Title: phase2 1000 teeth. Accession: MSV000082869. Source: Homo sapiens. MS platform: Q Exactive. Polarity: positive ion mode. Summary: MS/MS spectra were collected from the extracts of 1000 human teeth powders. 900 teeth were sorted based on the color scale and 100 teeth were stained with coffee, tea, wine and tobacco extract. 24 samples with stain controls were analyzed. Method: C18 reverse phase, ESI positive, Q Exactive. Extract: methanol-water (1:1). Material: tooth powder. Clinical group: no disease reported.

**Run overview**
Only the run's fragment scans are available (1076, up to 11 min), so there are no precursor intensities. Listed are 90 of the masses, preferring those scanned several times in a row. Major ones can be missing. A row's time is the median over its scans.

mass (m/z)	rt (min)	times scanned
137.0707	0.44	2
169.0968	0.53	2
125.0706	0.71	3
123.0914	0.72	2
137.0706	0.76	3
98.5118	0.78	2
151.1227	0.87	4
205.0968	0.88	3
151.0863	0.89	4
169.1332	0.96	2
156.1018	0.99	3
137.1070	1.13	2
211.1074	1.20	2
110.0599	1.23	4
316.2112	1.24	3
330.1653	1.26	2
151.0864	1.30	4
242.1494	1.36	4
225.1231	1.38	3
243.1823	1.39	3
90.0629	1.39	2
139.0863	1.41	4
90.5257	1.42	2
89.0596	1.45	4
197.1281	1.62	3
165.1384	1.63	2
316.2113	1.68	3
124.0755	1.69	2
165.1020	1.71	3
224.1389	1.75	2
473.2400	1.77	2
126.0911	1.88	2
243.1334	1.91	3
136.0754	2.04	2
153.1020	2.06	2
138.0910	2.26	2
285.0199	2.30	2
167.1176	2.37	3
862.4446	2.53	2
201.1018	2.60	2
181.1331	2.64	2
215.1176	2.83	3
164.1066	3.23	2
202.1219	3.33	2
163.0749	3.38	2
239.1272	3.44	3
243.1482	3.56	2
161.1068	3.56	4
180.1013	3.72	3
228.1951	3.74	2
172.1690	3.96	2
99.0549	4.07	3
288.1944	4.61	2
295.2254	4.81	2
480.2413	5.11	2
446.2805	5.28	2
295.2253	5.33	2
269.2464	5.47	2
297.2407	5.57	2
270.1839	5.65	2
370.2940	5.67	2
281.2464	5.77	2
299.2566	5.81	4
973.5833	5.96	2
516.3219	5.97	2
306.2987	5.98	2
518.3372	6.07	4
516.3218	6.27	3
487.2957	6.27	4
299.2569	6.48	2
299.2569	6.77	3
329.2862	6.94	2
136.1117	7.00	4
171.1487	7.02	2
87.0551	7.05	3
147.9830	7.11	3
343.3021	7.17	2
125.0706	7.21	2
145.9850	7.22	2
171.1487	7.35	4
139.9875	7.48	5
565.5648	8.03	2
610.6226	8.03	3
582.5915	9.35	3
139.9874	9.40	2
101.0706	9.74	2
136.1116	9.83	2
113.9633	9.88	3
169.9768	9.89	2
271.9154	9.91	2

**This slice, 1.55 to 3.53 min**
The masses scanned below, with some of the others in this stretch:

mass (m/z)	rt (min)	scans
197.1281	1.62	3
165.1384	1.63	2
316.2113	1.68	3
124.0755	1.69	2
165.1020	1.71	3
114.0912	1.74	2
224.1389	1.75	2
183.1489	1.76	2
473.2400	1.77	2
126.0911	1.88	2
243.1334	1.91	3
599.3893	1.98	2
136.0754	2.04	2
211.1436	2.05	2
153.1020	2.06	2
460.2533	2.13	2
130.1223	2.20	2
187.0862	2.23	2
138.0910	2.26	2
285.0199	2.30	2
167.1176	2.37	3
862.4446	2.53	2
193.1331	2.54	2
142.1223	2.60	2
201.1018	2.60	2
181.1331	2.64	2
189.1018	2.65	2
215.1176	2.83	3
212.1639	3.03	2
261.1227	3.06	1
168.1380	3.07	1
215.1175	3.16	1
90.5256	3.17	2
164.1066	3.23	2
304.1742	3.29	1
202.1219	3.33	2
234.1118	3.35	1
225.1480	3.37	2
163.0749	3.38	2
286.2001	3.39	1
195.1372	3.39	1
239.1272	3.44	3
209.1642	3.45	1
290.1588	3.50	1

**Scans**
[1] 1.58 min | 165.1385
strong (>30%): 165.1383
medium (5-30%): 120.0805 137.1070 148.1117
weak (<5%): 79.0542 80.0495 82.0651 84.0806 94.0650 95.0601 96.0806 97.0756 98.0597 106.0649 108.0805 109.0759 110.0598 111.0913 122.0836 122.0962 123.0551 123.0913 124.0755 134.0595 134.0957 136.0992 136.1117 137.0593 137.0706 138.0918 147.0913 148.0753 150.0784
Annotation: C10H17N2+; most likely C10H16N2 as [M+H]+. No structure assigned.
Peak formulas, by exact mass: 165.1383 C10H17N2+ precursor; 148.1117 C10H14N+ loss of NH3; 137.1070 C8H13N2+ loss of C2H4; 136.1117 C9H14N+ loss of CH3N; 134.0957 C9H12N+ loss of CH5N; 123.0913 C7H11N2+ loss of C3H6; 122.0962 C8H12N+ loss of C2H5N; 120.0805 C8H10N+ loss of C2H7N; 111.0913 C6H11N2+ loss of C4H6; 109.0759 C6H9N2+ loss of C4H8; 108.0805 C7H10N+ loss of C3H7N; 106.0649 C7H8N+ loss of C3H9N; 97.0756 C5H9N2+ loss of C5H8; 96.0806 C6H10N+ loss of C4H7N; 95.0601 C5H7N2+ loss of C5H10; 94.0650 C6H8N+ loss of C4H9N; 84.0806 C5H10N+ loss of C5H7N; 82.0651 C5H8N+ loss of C5H9N; 80.0495 C5H6N+ loss of C5H11N; 79.0542 C6H7+ loss of C4H10N2

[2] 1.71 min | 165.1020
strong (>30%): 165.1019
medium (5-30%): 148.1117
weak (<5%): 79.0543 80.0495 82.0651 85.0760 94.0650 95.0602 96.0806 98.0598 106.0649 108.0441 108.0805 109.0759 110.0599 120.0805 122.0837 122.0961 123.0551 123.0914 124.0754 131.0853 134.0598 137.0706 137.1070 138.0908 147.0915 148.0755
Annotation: Ion formula C9H13N2O+; adduct and structure open.
Peak formulas, by exact mass: 165.1019 C9H13N2O+ precursor; 148.0755 C9H10NO+ loss of NH3; 147.0915 C9H11N2+ loss of H2O; 137.1070 C8H13N2+ loss of CO; 137.0706 C7H9N2O+ loss of C2H4; 124.0754 C7H10NO+ loss of C2H3N; 123.0914 C7H11N2+ loss of C2H2O; 122.0961 C8H12N+ loss of HNCO; 120.0805 C8H10N+ loss of CH3NO; 110.0599 C6H8NO+ loss of C3H5N; 109.0759 C6H9N2+ loss of C3H4O; 108.0805 C7H10N+ loss of C2H3NO; 106.0649 C7H8N+ loss of C2H5NO; 98.0598 C5H8NO+ loss of C4H5N; 96.0806 C6H10N+ loss of C3H3NO; 95.0602 C5H7N2+ loss of C4H6O; 94.0650 C6H8N+ loss of C3H5NO; 85.0760 C4H9N2+ loss of C5H4O; 82.0651 C5H8N+ loss of C4H5NO; 80.0495 C5H6N+ loss of C4H7NO

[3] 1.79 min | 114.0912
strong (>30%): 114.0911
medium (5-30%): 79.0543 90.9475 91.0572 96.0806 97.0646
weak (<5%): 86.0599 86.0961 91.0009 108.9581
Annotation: Ion formula C6H12NO+; adduct and structure open.
Peak formulas, by exact mass: 114.0911 C6H12NO+ precursor; 97.0646 C6H9O+ loss of NH3; 96.0806 C6H10N+ loss of H2O; 86.0961 C5H12N+ loss of CO; 86.0599 C4H8NO+ loss of C2H4; 79.0543 C6H7+ loss of H2O + NH3

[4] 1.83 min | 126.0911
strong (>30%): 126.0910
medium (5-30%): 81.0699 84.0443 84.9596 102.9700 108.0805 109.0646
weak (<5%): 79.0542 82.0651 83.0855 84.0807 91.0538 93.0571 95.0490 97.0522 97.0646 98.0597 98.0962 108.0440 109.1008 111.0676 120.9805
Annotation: C7H12NO+; most likely C7H11NO as [M+H]+. No structure assigned.
Peak formulas, by exact mass: 126.0910 C7H12NO+ precursor; 109.0646 C7H9O+ loss of NH3; 108.0805 C7H10N+ loss of H2O; 98.0962 C6H12N+ loss of CO; 98.0597 C5H8NO+ loss of C2H4; 95.0490 C6H7O+ loss of CH5N; 84.0807 C5H10N+ loss of C2H2O; 84.0443 C4H6NO+ loss of C3H6; 83.0855 C6H11+ loss of HNCO; 81.0699 C6H9+ loss of CH3NO; 79.0542 C6H7+ loss of CH5NO

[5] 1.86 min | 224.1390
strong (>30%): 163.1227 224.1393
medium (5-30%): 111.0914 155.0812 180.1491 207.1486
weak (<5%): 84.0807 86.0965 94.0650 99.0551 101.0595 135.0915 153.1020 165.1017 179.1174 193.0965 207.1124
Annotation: C11H18N3O2+; most likely C11H17N3O2 as [M+H]+. No structure assigned. A better scan would help confirm this.
Peak formulas, by exact mass: 224.1393 C11H18N3O2+ precursor; 193.0965 C10H13N2O2+ loss of CH5N; 180.1491 C10H18N3+ loss of CO2; 165.1017 C9H13N2O+ loss of C2H5NO; 163.1227 C10H15N2+ loss of CH3NO2; 155.0812 C7H11N2O2+ loss of C4H7N; 111.0914 C6H11N2+ loss of C5H7NO2

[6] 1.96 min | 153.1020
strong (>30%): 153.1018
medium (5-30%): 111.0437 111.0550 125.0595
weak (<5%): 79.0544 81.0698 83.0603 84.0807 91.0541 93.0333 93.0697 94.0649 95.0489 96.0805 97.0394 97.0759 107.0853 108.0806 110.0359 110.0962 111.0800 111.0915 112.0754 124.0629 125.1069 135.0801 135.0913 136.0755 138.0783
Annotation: Ion formula probably C8H13N2O+.

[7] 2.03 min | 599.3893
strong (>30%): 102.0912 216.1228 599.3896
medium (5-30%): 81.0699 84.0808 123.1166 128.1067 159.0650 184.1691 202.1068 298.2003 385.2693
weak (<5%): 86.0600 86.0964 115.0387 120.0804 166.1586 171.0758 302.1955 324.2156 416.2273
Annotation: Low-mass fragments fit 128.1067 C7H14NO+, 123.1166 C9H15+, 102.0912 C5H12NO+, 84.0808 C5H10N+, 81.0699 C6H9+. Tentative formulas, best first: C31H55N2O9+ 0.20. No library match.

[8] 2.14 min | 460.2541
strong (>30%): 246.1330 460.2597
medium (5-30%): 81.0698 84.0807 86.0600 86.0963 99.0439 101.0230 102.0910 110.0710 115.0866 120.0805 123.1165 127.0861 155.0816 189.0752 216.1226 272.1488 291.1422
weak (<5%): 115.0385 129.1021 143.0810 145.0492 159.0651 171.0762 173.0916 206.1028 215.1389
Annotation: C22H38NO9+; most likely C22H37NO9 as [M+H]+. No structure assigned. A better scan would help confirm this.
Peak formulas, by exact mass: 291.1422 C13H23O7+ loss of C9H15NO2; 272.1488 C13H22NO5+ loss of C9H16O4; 246.1330 C11H20NO5+; 216.1226 C10H18NO4+; 189.0752 C8H13O5+; 145.0492 C6H9O4+; 123.1165 C9H15+; 120.0805 C8H10N+; 115.0385 C5H7O3+; 102.0910 C5H12NO+; 101.0230 C4H5O3+; 99.0439 C5H7O2+; 86.0963 C5H12N+; 86.0600 C4H8NO+; 84.0807 C5H10N+; 81.0698 C6H9+
Ranked candidates for C22H37NO9 [M+H]+: COC(=O)CCC(=O)OC1CC(C)(C)N(CCOC(=O)CCC(=O)OCCO)C(C)(C)C1 (in silico) 15%; none of these 85%

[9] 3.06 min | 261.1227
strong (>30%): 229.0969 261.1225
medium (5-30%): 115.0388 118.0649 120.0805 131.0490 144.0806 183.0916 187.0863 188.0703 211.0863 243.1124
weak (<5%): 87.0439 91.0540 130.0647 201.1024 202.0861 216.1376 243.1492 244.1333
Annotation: Ion formula C14H17N2O3+; adduct and structure open.
Peak formulas, by exact mass: 261.1225 C14H17N2O3+ precursor; 243.1124 C14H15N2O2+ loss of H2O; 229.0969 C13H13N2O2+ loss of CH4O; 211.0863 C13H11N2O+; 188.0703 C11H10NO2+ loss of C3H7NO; 187.0863 C11H11N2O+ loss of C3H6O2; 183.0916 C12H11N2+ loss of C2H6O3; 144.0806 C10H10N+ loss of C4H7NO3; 131.0490 C9H7O+ loss of C5H10N2O2; 120.0805 C8H10N+ loss of C6H7NO3; 118.0649 C8H8N+ loss of C6H9NO3; 115.0388 C5H7O3+ loss of C9H10N2

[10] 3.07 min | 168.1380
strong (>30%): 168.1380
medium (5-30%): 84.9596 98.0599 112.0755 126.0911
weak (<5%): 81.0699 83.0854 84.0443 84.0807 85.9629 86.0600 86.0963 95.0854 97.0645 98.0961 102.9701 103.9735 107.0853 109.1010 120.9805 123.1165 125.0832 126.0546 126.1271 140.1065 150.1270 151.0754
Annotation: Ion formula C10H18NO+; adduct and structure open. Another ion of the same compound would help confirm this.
Peak formulas, by exact mass: 168.1380 C10H18NO+ precursor; 140.1065 C8H14NO+ loss of C2H4; 126.1271 C8H16N+ loss of C2H2O; 126.0911 C7H12NO+ loss of C3H6; 123.1165 C9H15+ loss of CH3NO; 112.0755 C6H10NO+ loss of C4H8; 109.1010 C8H13+ loss of C2H5NO; 98.0961 C6H12N+ loss of C4H6O; 98.0599 C5H8NO+ loss of C5H10; 97.0645 C6H9O+ loss of C4H9N; 95.0854 C7H11+ loss of C3H7NO; 86.0963 C5H12N+ loss of C5H6O; 86.0600 C4H8NO+ loss of C6H10; 84.0807 C5H10N+ loss of C5H8O; 84.0443 C4H6NO+ loss of C6H12; 83.0854 C6H11+ loss of C4H7NO; 81.0699 C6H9+ loss of C4H9NO

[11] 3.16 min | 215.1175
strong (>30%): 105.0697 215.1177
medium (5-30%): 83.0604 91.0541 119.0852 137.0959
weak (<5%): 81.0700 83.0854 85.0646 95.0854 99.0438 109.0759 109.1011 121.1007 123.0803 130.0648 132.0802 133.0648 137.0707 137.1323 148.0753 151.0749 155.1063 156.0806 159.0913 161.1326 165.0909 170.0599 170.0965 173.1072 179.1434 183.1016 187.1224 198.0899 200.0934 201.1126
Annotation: C13H15N2O+; most likely C13H14N2O as [M+H]+. No structure assigned.
Peak formulas, by exact mass: 215.1177 C13H15N2O+ precursor; 198.0899 C13H12NO+ loss of NH3; 187.1224 C12H15N2+ loss of CO; 173.1072 C11H13N2+ loss of C2H2O; 170.0965 C12H12N+ loss of CH3NO; 159.0913 C10H11N2+ loss of C3H4O; 137.0959 C9H13O+ loss of C4H2N2; 137.0707 C7H9N2O+ loss of C6H6; 133.0648 C9H9O+ loss of C4H6N2; 130.0648 C9H8N+ loss of C4H7NO; 123.0803 C8H11O+ loss of C5H4N2; 119.0852 C9H11+ loss of C4H4N2O; 105.0697 C8H9+ loss of C5H6N2O; 95.0854 C7H11+ loss of C6H4N2O; 91.0541 C7H7+ loss of C6H8N2O; 83.0604 C4H7N2+ loss of C9H8O; 81.0700 C6H9+ loss of C7H6N2O

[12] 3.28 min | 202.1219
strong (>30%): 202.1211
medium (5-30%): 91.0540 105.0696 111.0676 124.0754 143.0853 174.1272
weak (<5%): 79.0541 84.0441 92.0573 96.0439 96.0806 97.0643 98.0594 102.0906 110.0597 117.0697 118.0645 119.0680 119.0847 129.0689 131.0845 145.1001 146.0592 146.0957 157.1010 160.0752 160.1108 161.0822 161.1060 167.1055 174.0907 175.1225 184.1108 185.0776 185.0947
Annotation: Ion formula C13H16NO+; adduct and structure open.
Peak formulas, by exact mass: 202.1211 C13H16NO+ precursor; 185.0947 C13H13O+ loss of NH3; 184.1108 C13H14N+ loss of H2O; 174.1272 C12H16N+ loss of CO; 174.0907 C11H12NO+ loss of C2H4; 160.1108 C11H14N+ loss of C2H2O; 160.0752 C10H10NO+ loss of C3H6; 157.1010 C12H13+ loss of CH3NO; 146.0957 C10H12N+ loss of C3H4O; 146.0592 C9H8NO+ loss of C4H8; 145.1001 C11H13+ loss of C2H3NO; 143.0853 C11H11+ loss of C2H5NO; 131.0845 C10H11+ loss of C3H5NO; 129.0689 C10H9+ loss of C3H7NO; 124.0754 C7H10NO+ loss of C6H6; 119.0847 C9H11+ loss of C4H5NO; 118.0645 C8H8N+ loss of C5H8O; 117.0697 C9H9+ loss of C4H7NO; 110.0597 C6H8NO+ loss of C7H8; 105.0696 C8H9+ loss of C5H7NO; 102.0906 C5H12NO+ loss of C8H4; 98.0594 C5H8NO+ loss of C8H8; 97.0643 C6H9O+ loss of C7H7N; 96.0806 C6H10N+ loss of C7H6O; 96.0439 C5H6NO+ loss of C8H10; 91.0540 C7H7+ loss of C6H9NO; 84.0441 C4H6NO+ loss of C9H10; 79.0541 C6H7+ loss of C7H9NO

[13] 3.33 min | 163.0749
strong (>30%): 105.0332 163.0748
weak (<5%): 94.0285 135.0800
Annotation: Ion formula C10H11O2+; adduct and structure open. Possibly formed in the source.
Peak formulas, by exact mass: 163.0748 C10H11O2+ precursor; 105.0332 C7H5O+ loss of C3H6O

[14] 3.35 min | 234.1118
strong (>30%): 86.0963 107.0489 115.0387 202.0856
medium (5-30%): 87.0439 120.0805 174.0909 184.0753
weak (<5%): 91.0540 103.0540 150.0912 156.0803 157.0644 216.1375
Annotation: Ion formula C13H16NO3+; adduct and structure open.
Peak formulas, by exact mass: 202.0856 C12H12NO2+ loss of CH4O; 184.0753 C12H10NO+; 174.0909 C11H12NO+ loss of C2H4O2; 120.0805 C8H10N+ loss of C5H6O3; 115.0387 C5H7O3+ loss of C8H9N; 107.0489 C7H7O+ loss of C6H9NO2; 87.0439 C4H7O2+ loss of C9H9NO; 86.0963 C5H12N+ loss of C8H4O3
Ranked candidates for C13H15NO3 [M+H]+: methyl 4-(2,3-dihydroindol-1-yl)-4-oxobutanoate, COC(=O)CCC(=O)N1CCc2ccccc21 18%; COC(=O)CCC(=O)NC=Cc1ccccc1 (in silico) 6%; none of these 76%

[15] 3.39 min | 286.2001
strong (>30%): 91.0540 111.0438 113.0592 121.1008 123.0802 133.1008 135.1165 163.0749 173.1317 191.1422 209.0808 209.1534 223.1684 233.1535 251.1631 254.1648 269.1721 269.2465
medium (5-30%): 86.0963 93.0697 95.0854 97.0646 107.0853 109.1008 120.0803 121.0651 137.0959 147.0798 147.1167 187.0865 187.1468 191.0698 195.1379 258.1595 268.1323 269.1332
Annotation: Ion formula C15H28NO4+; adduct and structure open.
Peak formulas, by exact mass: 251.1631 C15H23O3+ loss of H2O + NH3; 233.1535 C15H21O2+ loss of 2 H2O + NH3; 223.1684 C14H23O2+ loss of CH5NO2; 209.1534 C13H21O2+ loss of C2H7NO2; 195.1379 C12H19O2+ loss of C3H9NO2; 191.1422 C13H19O+; 187.1468 C14H19+; 173.1317 C13H17+; 147.1167 C11H15+; 147.0798 C10H11O+; 137.0959 C9H13O+ loss of C6H15NO3; 135.1165 C10H15+ loss of C5H13NO4; 133.1008 C10H13+; 123.0802 C8H11O+ loss of C7H17NO3; 121.1008 C9H13+ loss of C6H15NO4; 121.0651 C8H9O+; 113.0592 C6H9O2+ loss of C9H19NO2; 111.0438 C6H7O2+ loss of C9H21NO2; 109.1008 C8H13+ loss of C7H15NO4; 107.0853 C8H11+ loss of C7H17NO4; 97.0646 C6H9O+ loss of C9H19NO3; 95.0854 C7H11+ loss of C8H17NO4; 93.0697 C7H9+ loss of C8H19NO4; 91.0540 C7H7+

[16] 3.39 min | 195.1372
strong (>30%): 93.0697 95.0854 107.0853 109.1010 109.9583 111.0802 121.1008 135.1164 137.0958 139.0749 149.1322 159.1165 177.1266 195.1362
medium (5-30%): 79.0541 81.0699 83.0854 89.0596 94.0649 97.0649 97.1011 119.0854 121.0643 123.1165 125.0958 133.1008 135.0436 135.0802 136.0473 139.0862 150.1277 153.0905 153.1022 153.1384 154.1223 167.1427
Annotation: Ion formula C12H19O2+; adduct and structure open.
Peak formulas, by exact mass: 195.1362 C12H19O2+ precursor; 177.1266 C12H17O+ loss of H2O; 167.1427 C11H19O+ loss of CO; 159.1165 C12H15+ loss of 2 H2O; 153.0905 C9H13O2+ loss of C3H6; 149.1322 C11H17+ loss of CH2O2; 139.0749 C8H11O2+ loss of C4H8; 137.0958 C9H13O+ loss of C3H6O; 135.1164 C10H15+ loss of C2H4O2; 135.0802 C9H11O+ loss of C3H8O; 133.1008 C10H13+ loss of C2H6O2; 125.0958 C8H13O+ loss of C4H6O; 123.1165 C9H15+ loss of C3H4O2; 121.1008 C9H13+ loss of C3H6O2; 121.0643 C8H9O+ loss of C4H10O; 119.0854 C9H11+ loss of C3H8O2; 111.0802 C7H11O+ loss of C5H8O; 109.1010 C8H13+ loss of C4H6O2; 107.0853 C8H11+ loss of C4H8O2; 97.1011 C7H13+ loss of C5H6O2; 97.0649 C6H9O+ loss of C6H10O; 95.0854 C7H11+ loss of C5H8O2; 93.0697 C7H9+ loss of C5H10O2; 83.0854 C6H11+ loss of C6H8O2; 81.0699 C6H9+ loss of C6H10O2; 79.0541 C6H7+ loss of C6H12O2

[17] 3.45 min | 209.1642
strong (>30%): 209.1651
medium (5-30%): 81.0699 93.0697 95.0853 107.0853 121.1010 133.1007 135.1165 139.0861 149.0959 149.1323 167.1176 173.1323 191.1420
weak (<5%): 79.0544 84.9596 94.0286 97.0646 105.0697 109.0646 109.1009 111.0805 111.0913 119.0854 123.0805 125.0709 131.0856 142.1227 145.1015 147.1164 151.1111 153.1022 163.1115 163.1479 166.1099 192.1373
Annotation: C12H21N2O+; most likely C12H20N2O as [M+H]+. No structure assigned.
Peak formulas, by exact mass: 209.1651 C12H21N2O+ precursor; 192.1373 C12H18NO+ loss of NH3; 167.1176 C9H15N2O+ loss of C3H6; 166.1099 C9H14N2O+•; 163.1115 C11H15O+ loss of CH6N2; 153.1022 C8H13N2O+ loss of C4H8; 151.1111 C10H15O+ loss of C2H6N2; 149.1323 C11H17+ loss of CH4N2O; 149.0959 C10H13O+ loss of C2H8N2; 147.1164 C11H15+ loss of CH6N2O; 145.1015 C11H13+; 142.1227 C8H16NO+ loss of C4H5N; 139.0861 C7H11N2O+ loss of C5H10; 135.1165 C10H15+ loss of C2H6N2O; 133.1007 C10H13+ loss of C2H8N2O; 131.0856 C10H11+; 125.0709 C6H9N2O+ loss of C6H12; 123.0805 C8H11O+ loss of C4H10N2; 121.1010 C9H13+ loss of C3H8N2O; 119.0854 C9H11+ loss of C3H10N2O; 111.0913 C6H11N2+ loss of C6H10O; 111.0805 C7H11O+ loss of C5H10N2; 109.1009 C8H13+ loss of C4H8N2O; 109.0646 C7H9O+ loss of C5H12N2; 107.0853 C8H11+ loss of C4H10N2O; 105.0697 C8H9+ loss of C4H12N2O; 97.0646 C6H9O+ loss of C6H12N2; 95.0853 C7H11+ loss of C5H10N2O; 94.0286 C5H4NO+ loss of C7H17N; 93.0697 C7H9+ loss of C5H12N2O; 81.0699 C6H9+ loss of C6H12N2O; 79.0544 C6H7+ loss of C6H14N2O

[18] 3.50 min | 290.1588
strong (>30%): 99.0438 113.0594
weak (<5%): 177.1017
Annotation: Ion formula probably C13H24NO6+. Class: Carboxylic acids and derivatives.
Peak formulas, by exact mass: 113.0594 C6H9O2+ loss of C7H15NO4; 99.0438 C5H7O2+ loss of C8H17NO4

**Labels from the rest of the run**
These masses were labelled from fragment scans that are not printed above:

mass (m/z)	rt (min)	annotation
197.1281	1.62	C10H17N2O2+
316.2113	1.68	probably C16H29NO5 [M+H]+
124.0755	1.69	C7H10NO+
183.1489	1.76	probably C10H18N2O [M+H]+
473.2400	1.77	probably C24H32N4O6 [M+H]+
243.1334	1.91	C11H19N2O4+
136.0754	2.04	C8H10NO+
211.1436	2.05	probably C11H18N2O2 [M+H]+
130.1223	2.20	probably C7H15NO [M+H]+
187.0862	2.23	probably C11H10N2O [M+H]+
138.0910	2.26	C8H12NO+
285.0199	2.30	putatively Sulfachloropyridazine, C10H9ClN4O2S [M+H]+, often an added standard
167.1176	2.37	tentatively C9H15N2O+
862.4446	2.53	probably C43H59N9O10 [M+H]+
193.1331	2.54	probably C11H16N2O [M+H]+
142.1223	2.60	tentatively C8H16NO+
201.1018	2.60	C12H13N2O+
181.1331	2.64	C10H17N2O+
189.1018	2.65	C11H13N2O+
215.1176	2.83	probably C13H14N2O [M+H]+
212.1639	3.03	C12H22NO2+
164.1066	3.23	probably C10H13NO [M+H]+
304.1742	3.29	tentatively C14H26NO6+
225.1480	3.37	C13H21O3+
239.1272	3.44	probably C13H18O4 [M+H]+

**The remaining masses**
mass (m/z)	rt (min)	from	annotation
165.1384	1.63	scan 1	probably C10H16N2 [M+H]+
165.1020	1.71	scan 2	C9H13N2O+
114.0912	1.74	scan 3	C6H12NO+
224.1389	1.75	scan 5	probably C11H17N3O2 [M+H]+
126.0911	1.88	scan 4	probably C7H11NO [M+H]+
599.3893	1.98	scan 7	no label
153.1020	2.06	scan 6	tentatively C8H13N2O+
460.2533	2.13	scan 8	probably C22H37NO9 [M+H]+
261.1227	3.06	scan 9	C14H17N2O3+
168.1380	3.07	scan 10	probably C10H18NO+
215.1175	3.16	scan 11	probably C13H14N2O [M+H]+
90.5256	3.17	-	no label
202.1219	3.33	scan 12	C13H16NO+
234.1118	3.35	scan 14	C13H16NO3+
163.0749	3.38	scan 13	C10H11O2+
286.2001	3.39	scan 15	C15H28NO4+
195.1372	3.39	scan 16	C12H19O2+
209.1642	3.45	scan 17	probably C12H20N2O [M+H]+
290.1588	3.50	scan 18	tentatively C13H24NO6+